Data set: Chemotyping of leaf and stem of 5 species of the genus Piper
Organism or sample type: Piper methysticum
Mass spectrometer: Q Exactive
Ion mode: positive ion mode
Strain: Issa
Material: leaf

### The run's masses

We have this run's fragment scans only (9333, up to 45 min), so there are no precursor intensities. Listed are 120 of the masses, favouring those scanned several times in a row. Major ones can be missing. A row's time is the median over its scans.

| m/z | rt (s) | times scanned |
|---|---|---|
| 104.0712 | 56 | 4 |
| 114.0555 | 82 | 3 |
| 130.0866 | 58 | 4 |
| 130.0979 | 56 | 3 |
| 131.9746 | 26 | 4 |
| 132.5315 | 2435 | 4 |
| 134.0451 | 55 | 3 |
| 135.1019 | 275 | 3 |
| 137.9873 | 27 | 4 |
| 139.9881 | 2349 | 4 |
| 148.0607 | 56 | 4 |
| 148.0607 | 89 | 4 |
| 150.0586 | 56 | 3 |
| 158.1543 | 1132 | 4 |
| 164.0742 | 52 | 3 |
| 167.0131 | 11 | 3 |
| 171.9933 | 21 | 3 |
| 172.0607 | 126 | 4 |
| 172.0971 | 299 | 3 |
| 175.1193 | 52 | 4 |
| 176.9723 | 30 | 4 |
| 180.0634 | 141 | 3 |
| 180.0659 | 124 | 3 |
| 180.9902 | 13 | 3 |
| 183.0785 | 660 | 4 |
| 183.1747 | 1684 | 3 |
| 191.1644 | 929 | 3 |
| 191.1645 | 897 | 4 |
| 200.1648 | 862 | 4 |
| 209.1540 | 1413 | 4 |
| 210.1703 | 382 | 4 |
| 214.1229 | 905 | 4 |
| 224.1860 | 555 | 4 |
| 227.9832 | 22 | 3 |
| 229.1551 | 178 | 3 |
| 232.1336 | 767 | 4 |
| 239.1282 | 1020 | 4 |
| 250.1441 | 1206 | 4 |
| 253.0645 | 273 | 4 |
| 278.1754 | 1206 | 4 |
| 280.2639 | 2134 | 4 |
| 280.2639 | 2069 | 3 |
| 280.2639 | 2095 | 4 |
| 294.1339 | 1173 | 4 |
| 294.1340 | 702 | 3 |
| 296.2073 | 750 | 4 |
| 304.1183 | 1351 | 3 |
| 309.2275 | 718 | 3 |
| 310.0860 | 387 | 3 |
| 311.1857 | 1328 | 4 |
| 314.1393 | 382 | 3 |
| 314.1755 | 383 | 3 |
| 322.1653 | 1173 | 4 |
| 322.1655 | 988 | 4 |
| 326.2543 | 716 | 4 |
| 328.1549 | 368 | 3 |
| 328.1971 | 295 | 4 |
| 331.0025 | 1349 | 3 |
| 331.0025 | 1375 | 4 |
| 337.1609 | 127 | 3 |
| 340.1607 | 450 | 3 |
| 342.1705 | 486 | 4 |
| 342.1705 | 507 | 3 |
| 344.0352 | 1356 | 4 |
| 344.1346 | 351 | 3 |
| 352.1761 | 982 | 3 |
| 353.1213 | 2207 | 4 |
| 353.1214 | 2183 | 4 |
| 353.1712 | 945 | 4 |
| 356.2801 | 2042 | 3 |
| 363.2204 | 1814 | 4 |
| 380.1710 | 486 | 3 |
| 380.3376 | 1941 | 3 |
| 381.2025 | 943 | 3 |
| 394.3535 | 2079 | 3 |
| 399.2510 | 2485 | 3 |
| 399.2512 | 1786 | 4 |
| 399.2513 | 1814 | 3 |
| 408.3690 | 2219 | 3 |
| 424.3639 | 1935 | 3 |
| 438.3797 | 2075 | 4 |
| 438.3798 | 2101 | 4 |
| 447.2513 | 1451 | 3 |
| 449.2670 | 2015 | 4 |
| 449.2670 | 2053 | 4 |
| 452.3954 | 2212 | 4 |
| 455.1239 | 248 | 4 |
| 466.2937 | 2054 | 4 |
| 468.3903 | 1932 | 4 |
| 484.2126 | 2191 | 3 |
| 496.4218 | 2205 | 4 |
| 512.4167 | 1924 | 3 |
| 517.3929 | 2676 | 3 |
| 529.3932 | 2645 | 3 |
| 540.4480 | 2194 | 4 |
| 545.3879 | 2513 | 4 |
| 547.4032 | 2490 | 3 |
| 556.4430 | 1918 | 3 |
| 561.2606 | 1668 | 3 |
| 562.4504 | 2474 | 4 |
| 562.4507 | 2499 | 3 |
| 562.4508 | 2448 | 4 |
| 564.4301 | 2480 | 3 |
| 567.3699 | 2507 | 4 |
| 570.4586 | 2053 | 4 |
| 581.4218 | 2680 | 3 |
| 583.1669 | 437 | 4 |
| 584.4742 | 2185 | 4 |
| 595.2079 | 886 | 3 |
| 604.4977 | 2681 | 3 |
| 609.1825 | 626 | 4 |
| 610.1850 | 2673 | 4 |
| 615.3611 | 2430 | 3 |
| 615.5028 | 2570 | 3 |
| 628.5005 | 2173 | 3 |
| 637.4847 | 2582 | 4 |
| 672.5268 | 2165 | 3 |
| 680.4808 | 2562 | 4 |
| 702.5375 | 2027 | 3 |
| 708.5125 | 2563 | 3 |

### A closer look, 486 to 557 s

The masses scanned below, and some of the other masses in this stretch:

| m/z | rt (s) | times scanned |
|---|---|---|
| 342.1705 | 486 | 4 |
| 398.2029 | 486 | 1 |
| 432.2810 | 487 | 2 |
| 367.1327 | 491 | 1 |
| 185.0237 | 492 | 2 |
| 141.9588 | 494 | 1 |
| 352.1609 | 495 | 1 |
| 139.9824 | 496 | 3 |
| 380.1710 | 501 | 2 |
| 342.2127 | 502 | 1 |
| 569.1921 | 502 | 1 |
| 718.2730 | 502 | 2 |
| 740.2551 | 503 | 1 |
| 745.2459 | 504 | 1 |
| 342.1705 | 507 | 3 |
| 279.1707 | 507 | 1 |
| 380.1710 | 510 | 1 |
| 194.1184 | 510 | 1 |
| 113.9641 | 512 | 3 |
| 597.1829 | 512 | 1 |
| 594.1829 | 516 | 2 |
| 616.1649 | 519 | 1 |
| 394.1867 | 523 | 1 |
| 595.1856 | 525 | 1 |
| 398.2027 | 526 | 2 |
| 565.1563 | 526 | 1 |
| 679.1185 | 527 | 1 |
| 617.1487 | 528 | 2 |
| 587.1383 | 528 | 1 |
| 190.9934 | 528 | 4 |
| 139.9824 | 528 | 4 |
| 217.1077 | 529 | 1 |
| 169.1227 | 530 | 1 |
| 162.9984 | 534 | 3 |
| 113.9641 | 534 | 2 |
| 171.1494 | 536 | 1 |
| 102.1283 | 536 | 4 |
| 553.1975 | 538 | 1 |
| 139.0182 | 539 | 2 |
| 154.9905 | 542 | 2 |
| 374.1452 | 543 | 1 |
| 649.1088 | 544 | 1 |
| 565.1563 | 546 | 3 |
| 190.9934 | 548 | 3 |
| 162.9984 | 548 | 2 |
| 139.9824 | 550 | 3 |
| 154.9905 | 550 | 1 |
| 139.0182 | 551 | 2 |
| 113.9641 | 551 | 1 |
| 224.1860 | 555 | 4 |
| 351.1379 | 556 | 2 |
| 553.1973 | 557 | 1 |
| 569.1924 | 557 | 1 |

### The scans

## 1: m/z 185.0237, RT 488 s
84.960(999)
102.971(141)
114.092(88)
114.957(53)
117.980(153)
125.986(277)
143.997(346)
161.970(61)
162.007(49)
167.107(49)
Reads as inorganic or metal-containing ion. (p = 0.80)

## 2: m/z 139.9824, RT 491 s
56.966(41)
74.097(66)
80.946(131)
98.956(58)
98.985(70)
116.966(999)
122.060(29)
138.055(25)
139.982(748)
Reads as inorganic or metal-containing ion. (p = 0.80)

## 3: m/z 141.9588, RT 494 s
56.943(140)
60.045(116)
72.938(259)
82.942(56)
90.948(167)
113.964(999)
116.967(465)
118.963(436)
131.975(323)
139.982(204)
Reads as inorganic or metal-containing ion. (p = 0.80)

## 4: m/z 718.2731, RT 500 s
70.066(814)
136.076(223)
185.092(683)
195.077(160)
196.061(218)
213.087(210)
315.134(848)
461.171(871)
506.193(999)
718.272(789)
Low-mass fragments fit 136.076 C8H10NO+. Possible markers: 136.076 (tyrosine immonium).

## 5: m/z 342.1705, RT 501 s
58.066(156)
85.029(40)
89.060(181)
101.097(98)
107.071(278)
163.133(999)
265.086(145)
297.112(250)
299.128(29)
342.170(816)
Ion formula C20H24NO4+; adduct and structure open. (p = 1.00).
Peaks: 58.066 = C3H8N+; 85.029 = C4H5O2+; 101.097 = C6H13O+; 107.071 = C4H11O3+; 265.086 = C17H13O3+; 297.112 = C18H17O4+ loss of C2H7N; 342.170 = C20H24NO4+ (precursor)

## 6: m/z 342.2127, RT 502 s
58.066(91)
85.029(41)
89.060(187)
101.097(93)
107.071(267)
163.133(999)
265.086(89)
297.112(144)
Likely CCCCOCCOCCOC1OC(CO)C(O)C(O)C1O or a close isomer (C14H28O8, [M+NH4]+). (p = 0.73).
Peaks: 85.029 = C4H5O2+; 89.060 = C4H9O2+; 101.097 = C6H13O+; 107.071 = C4H11O3+; 163.133 = C8H19O3+

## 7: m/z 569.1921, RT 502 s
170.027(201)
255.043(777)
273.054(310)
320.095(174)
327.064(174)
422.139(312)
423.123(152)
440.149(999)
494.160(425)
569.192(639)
Mass differences fit C2H5NO2 to 494.160, C5H7NO3 to 440.149.

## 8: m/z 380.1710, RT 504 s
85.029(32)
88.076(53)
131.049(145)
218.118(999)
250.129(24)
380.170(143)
C19H26NO7+; most likely C19H25NO7 as [M+H]+. No structure assigned. (p = 0.83).
Chance of each structure for C19H25NO7 [M+H]+: O=C(C=Cc1ccccc1)N1CCC(OC2OC(CO)C(O)C(O)C2O)C1 (in silico) 20%; something else 80%
Peaks: 88.076 = C4H10NO+; 131.049 = C9H7O+; 218.118 = C13H16NO2+; 380.170 = C19H26NO7+ (precursor)

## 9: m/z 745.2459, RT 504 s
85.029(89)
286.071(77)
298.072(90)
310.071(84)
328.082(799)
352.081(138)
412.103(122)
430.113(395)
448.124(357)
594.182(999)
Ranked ion formulas (unconfirmed): C35H41N2O16+ 0.39. Low-mass fragments fit 85.029 C4H5O2+.

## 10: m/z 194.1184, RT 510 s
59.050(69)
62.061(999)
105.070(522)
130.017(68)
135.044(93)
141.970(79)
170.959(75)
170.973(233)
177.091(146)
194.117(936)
Best ion formula, uncertain: C11H16NO2+. The call may need more than this one scan. (p = 0.54).
Chance of each structure for C11H16NO2 [M]+: (4-carboxyphenyl)methyl-trimethylazanium, C[N+](C)(C)Cc1ccc(C(=O)O)cc1 22%; something else 78%
Peaks: 59.050 = C3H7O+; 62.061 = C2H8NO+; 105.070 = C8H9+ loss of C3H7NO2; 135.044 = C8H7O2+ loss of C3H9N; 177.091 = C11H13O2+ loss of NH3; 194.117 = C11H16NO2+ (precursor)

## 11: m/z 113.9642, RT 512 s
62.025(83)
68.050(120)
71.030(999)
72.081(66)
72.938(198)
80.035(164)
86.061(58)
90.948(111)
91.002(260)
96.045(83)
No annotation.

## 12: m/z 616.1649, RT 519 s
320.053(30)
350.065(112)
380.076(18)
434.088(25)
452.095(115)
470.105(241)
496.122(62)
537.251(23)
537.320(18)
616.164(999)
C27H31NNaO14+; most likely C27H31NO14 as [M+Na]+. No structure assigned. Another ion of the same compound would help confirm this. (p = 0.90).
Peaks: 320.053 = C16H11NNaO5+; 350.065 = C17H13NNaO6+; 380.076 = C20H14NO7+; 452.095 = C21H19NNaO9+; 470.105 = C21H21NNaO10+; 496.122 = C23H23NNaO10+; 616.164 = C27H31NNaO14+ (precursor)

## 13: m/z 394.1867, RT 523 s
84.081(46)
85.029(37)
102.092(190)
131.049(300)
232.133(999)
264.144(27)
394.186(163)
C20H28NO7+; most likely C20H27NO7 as [M+H]+. No structure assigned. (p = 0.81).
Peaks: 84.081 = C5H10N+; 102.092 = C5H12NO+; 131.049 = C9H7O+; 232.133 = C14H18NO2+; 394.186 = C20H28NO7+ (precursor)

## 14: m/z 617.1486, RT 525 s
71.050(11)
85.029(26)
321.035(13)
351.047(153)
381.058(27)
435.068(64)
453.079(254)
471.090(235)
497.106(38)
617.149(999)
Likely 2''-O-rhamnosylisoorietin, CC1OC(OC2C(c3c(O)cc4oc(-c5ccc(O)c(O)c5)cc(=O)c4c3O)OC(CO)C(O)C2O)C(O)C(O)C1O or a close isomer (C27H30O15, [M+Na]+). (p = 0.88).
Chance of each structure for C27H30O15 [M+Na]+: 2''-O-rhamnosylisoorietin, CC1OC(OC2C(c3c(O)cc4oc(-c5ccc(O)c(O)c5)cc(=O)c4c3O)OC(CO)C(O)C2O)C(O)C(O)C1O 26%; Orientin 2''-O-rhamnoside, CC1OC(OC2C(c3c(O)cc(O)c4c(=O)cc(-c5ccc(O)c(O)c5)oc34)OC(CO)C(O)C2O)C(O)C(O)C1O 6%; CC1OC(OC2C(c3c(O)cc(O)c4c(=O)c(O)c(-c5ccc(O)cc5)oc34)OC(CO)C(O)C2O)C(O)C(O)C1O 3%; something else 65%
Peaks: 71.050 = C4H7O+; 85.029 = C4H5O2+; 351.047 = C17H12NaO7+; 381.058 = C18H14NaO8+; 435.068 = C21H16NaO9+; 453.079 = C21H18NaO10+; 471.090 = C21H20NaO11+; 497.106 = C23H22NaO11+; 617.149 = C27H30NaO15+ (precursor)

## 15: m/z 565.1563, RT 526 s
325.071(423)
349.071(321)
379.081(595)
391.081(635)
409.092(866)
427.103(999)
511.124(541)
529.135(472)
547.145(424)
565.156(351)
[M+H]+ of Isoschaftoside (C26H28O14); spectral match. C1(O)C(O)COC(c2c(O)c(C3OC(CO)C(O)C(O)C3O)c3oc(-c4ccc(O)cc4)cc(=O)c3c2O)C1O Ambiguous: Schaftoside (O=c1cc(-c2ccc(O)cc2)oc2c(C3OCC(O)C(O)C3O)c(O)c(C3OC(CO)C(O)C(O)C3O)c(O)c12) fits too.
Peaks: 325.071 = C18H13O6+; 427.103 = C22H19O9+; 511.124 = C26H23O11+ loss of 3 H2O; 529.135 = C26H25O12+ loss of 2 H2O; 565.156 = C26H29O14+ (precursor)

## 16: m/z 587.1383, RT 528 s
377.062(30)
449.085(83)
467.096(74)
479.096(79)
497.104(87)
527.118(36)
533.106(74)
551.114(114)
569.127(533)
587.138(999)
Elutes with scan 15, and the two masses fit one molecule, C26H28O14, as [M+H]+ there and [M+Na]+ here. Without that clue: Tentatively Schaftoside, O=c1cc(-c2ccc(O)cc2)oc2c(C3OCC(O)C(O)C3O)c(O)c(C3OC(CO)C(O)C(O)C3O)c(O)c12 (C26H28O14, [M+Na]+). (p = 0.61).
Chance of each structure for C26H28O14 [M+Na]+: Schaftoside, O=c1cc(-c2ccc(O)cc2)oc2c(C3OCC(O)C(O)C3O)c(O)c(C3OC(CO)C(O)C(O)C3O)c(O)c12 61%; Isoschaftoside, O=c1cc(-c2ccc(O)cc2)oc2c(C3OC(CO)C(O)C(O)C3O)c(O)c(C3OCC(O)C(O)C3O)c(O)c12 11%; COc1ccc(-c2cc(=O)c3c(O)c(C4OCC(O)C(O)C4O)c(O)c(C4OCC(O)C(O)C4O)c3o2)cc1O 3%; something else 25%
Peaks: 449.085 = C22H18NaO9+; 467.096 = C22H20NaO10+; 479.096 = C23H20NaO10+; 527.118 = C24H24NaO12+ loss of C2H4O2; 569.127 = C26H26NaO13+ loss of H2O; 587.138 = C26H28NaO14+ (precursor)

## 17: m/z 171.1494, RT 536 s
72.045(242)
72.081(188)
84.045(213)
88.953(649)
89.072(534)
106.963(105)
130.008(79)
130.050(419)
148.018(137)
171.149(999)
Ion formula C9H19N2O+; adduct and structure open.

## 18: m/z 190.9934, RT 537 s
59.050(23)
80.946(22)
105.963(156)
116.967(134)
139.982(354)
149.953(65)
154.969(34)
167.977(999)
Reads as inorganic or metal-containing ion. (p = 0.80)

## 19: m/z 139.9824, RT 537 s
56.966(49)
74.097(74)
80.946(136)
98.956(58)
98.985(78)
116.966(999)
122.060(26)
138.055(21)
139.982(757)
Reads as inorganic or metal-containing ion. (p = 0.80)

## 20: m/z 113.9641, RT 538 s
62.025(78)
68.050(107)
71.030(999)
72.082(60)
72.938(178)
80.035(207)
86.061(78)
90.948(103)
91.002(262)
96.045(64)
No annotation.

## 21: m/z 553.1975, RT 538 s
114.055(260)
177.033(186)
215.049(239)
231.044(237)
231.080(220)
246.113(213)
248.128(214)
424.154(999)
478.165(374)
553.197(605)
Ranked ion formulas (unconfirmed): C24H33N4O9S+ 0.26. Mass differences fit C2H5NO2 to 478.165, C5H7NO3 to 424.154. Low-mass fragments fit 114.055 C5H8NO2+.

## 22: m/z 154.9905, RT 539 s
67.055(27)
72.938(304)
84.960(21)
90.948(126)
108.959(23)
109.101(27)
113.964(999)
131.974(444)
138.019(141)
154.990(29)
Reads as inorganic or metal-containing ion. (p = 0.80)

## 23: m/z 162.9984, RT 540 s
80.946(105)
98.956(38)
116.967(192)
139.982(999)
Reads as inorganic or metal-containing ion. (p = 0.80)

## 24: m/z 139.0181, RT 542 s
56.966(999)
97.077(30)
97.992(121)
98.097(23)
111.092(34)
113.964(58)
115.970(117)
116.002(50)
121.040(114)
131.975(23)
Probably not a sample metabolite as such: calcium adduct ion, CaC4H7N2O+. This scan alone may not settle the call. (p = 0.90)

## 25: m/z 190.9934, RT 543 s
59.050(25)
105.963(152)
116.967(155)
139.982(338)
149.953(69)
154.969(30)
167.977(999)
Reads as inorganic or metal-containing ion. (p = 0.80)

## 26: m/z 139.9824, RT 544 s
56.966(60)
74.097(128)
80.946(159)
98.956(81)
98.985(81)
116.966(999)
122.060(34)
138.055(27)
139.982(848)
Reads as inorganic or metal-containing ion. (p = 0.80)

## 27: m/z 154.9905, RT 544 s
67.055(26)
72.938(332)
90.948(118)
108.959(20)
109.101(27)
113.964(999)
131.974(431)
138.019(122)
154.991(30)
Reads as inorganic or metal-containing ion. (p = 0.80)

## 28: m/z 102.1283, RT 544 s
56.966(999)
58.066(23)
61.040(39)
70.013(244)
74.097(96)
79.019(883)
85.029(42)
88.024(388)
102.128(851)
Best ion formula, uncertain: C6H16N+. The call may need more than this one scan. Some main peaks are unassigned, so the spectrum may be mixed.

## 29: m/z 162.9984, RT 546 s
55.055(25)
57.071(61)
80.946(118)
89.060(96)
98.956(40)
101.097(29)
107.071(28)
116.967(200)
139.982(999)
Reads as inorganic or metal-containing ion. (p = 0.80)

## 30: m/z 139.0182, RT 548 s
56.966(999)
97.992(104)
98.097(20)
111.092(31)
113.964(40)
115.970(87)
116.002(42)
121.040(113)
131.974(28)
Probably not a sample metabolite as such: calcium adduct ion, CaC4H7N2O+. This scan alone may not settle the call. (p = 0.90)

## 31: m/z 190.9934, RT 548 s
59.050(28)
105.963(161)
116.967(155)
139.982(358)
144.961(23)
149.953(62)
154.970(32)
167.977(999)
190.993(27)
Reads as inorganic or metal-containing ion. (p = 0.80)

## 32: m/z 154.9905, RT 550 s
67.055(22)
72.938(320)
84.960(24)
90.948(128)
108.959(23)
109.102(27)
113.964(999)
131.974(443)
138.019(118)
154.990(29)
Reads as inorganic or metal-containing ion. (p = 0.80)

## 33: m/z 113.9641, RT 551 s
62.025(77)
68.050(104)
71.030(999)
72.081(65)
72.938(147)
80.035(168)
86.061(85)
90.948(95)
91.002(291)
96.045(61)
No annotation.

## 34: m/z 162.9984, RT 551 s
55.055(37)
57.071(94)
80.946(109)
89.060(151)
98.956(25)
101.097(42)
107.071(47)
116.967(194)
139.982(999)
Reads as inorganic or metal-containing ion. (p = 0.80)

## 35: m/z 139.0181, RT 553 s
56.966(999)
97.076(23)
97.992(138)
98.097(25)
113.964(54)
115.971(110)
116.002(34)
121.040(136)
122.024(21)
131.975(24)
Probably not a sample metabolite as such: calcium adduct ion, CaC4H7N2O+. (p = 0.92)

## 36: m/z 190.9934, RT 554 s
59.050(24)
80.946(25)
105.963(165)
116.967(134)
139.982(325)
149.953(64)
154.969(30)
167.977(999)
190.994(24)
Reads as inorganic or metal-containing ion. (p = 0.80)

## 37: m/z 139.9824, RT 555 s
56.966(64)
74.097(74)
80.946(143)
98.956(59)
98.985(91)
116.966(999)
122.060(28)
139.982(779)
Reads as inorganic or metal-containing ion. (p = 0.80)

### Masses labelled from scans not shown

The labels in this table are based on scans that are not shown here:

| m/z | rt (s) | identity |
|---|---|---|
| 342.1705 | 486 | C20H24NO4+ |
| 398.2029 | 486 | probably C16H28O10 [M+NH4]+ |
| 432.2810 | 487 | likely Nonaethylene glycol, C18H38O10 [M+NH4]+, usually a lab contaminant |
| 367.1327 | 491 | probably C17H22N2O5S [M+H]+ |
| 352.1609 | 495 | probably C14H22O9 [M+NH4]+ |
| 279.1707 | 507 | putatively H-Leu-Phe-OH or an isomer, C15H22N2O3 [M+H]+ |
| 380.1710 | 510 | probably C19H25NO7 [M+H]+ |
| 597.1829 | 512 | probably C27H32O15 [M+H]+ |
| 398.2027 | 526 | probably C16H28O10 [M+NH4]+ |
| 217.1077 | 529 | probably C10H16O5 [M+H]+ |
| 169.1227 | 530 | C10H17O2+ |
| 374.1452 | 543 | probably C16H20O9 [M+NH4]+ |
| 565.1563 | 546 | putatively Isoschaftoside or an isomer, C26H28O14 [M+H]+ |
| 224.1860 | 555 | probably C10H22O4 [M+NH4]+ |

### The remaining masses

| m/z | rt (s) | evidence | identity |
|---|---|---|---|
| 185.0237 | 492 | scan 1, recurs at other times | probably an inorganic or metal-containing ion (perhaps background, or a peak's tail) |
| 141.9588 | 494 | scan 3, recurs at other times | probably an inorganic or metal-containing ion (perhaps background, or a peak's tail) |
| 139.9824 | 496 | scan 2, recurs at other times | probably an inorganic or metal-containing ion (perhaps background, or a peak's tail) |
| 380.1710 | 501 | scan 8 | probably C19H25NO7 [M+H]+ |
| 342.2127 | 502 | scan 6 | likely CCCCOCCOCCOC1OC(CO)C(O)C(O)C1O or an isomer, C14H28O8 [M+NH4]+, usually a lab contaminant |
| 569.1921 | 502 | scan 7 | unlabelled |
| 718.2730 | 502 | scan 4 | unlabelled |
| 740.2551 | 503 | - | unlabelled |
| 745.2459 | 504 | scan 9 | unlabelled |
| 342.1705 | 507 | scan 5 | C20H24NO4+ |
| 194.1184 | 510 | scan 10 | tentatively C11H16NO2+ |
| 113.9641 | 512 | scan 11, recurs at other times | unlabelled (perhaps background, or a peak's tail) |
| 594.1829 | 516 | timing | probably [M+H]+ of the molecule that gives 616.1649 (C27H31NO14) |
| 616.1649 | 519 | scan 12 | probably C27H31NO14 [M+Na]+ |
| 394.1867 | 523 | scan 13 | probably C20H27NO7 [M+H]+ |
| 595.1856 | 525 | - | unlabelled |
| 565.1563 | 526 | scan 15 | putatively Isoschaftoside or an isomer, C26H28O14 [M+H]+ |
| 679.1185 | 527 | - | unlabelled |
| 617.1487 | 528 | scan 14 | likely 2''-O-rhamnosylisoorietin or an isomer, C27H30O15 [M+Na]+ |
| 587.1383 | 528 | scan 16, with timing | tentatively Schaftoside, C26H28O14 [M+Na]+, though it may just be [M+Na]+ of the molecule that gives 565.1563 (putatively Isoschaftoside or an isomer) |
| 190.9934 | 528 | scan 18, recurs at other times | probably an inorganic or metal-containing ion (perhaps background, or a peak's tail) |
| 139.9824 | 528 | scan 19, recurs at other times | probably an inorganic or metal-containing ion (perhaps background, or a peak's tail) |
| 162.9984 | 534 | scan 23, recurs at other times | probably an inorganic or metal-containing ion (perhaps background, or a peak's tail) |
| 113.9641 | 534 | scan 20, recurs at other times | unlabelled (perhaps background, or a peak's tail) |
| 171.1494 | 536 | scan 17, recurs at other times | probably C9H19N2O+ (perhaps background, or a peak's tail) |
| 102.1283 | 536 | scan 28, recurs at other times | tentatively C6H16N+ (the spectrum may be mixed) (perhaps background, or a peak's tail) |
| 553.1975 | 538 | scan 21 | unlabelled |
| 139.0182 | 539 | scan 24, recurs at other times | probably a calcium adduct ion (perhaps background, or a peak's tail) |
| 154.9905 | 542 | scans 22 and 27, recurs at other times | probably an inorganic or metal-containing ion (perhaps background, or a peak's tail) |
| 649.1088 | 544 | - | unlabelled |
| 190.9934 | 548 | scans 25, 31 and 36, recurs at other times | probably an inorganic or metal-containing ion (perhaps background, or a peak's tail) |
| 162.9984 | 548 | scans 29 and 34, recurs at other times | probably an inorganic or metal-containing ion (perhaps background, or a peak's tail) |
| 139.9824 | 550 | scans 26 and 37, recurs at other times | probably an inorganic or metal-containing ion (perhaps background, or a peak's tail) |
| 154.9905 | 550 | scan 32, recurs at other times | probably an inorganic or metal-containing ion (perhaps background, or a peak's tail) |
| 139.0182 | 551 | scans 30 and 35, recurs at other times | probably a calcium adduct ion (perhaps background, or a peak's tail) |
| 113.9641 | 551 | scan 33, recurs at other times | unlabelled (perhaps background, or a peak's tail) |
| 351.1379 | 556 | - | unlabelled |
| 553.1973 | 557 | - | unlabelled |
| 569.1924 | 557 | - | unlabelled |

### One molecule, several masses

- At 519 s, 2 masses probably come from one molecule, C27H31NO14: 616.1649 [M+Na]+ and 594.1829 [M+H]+.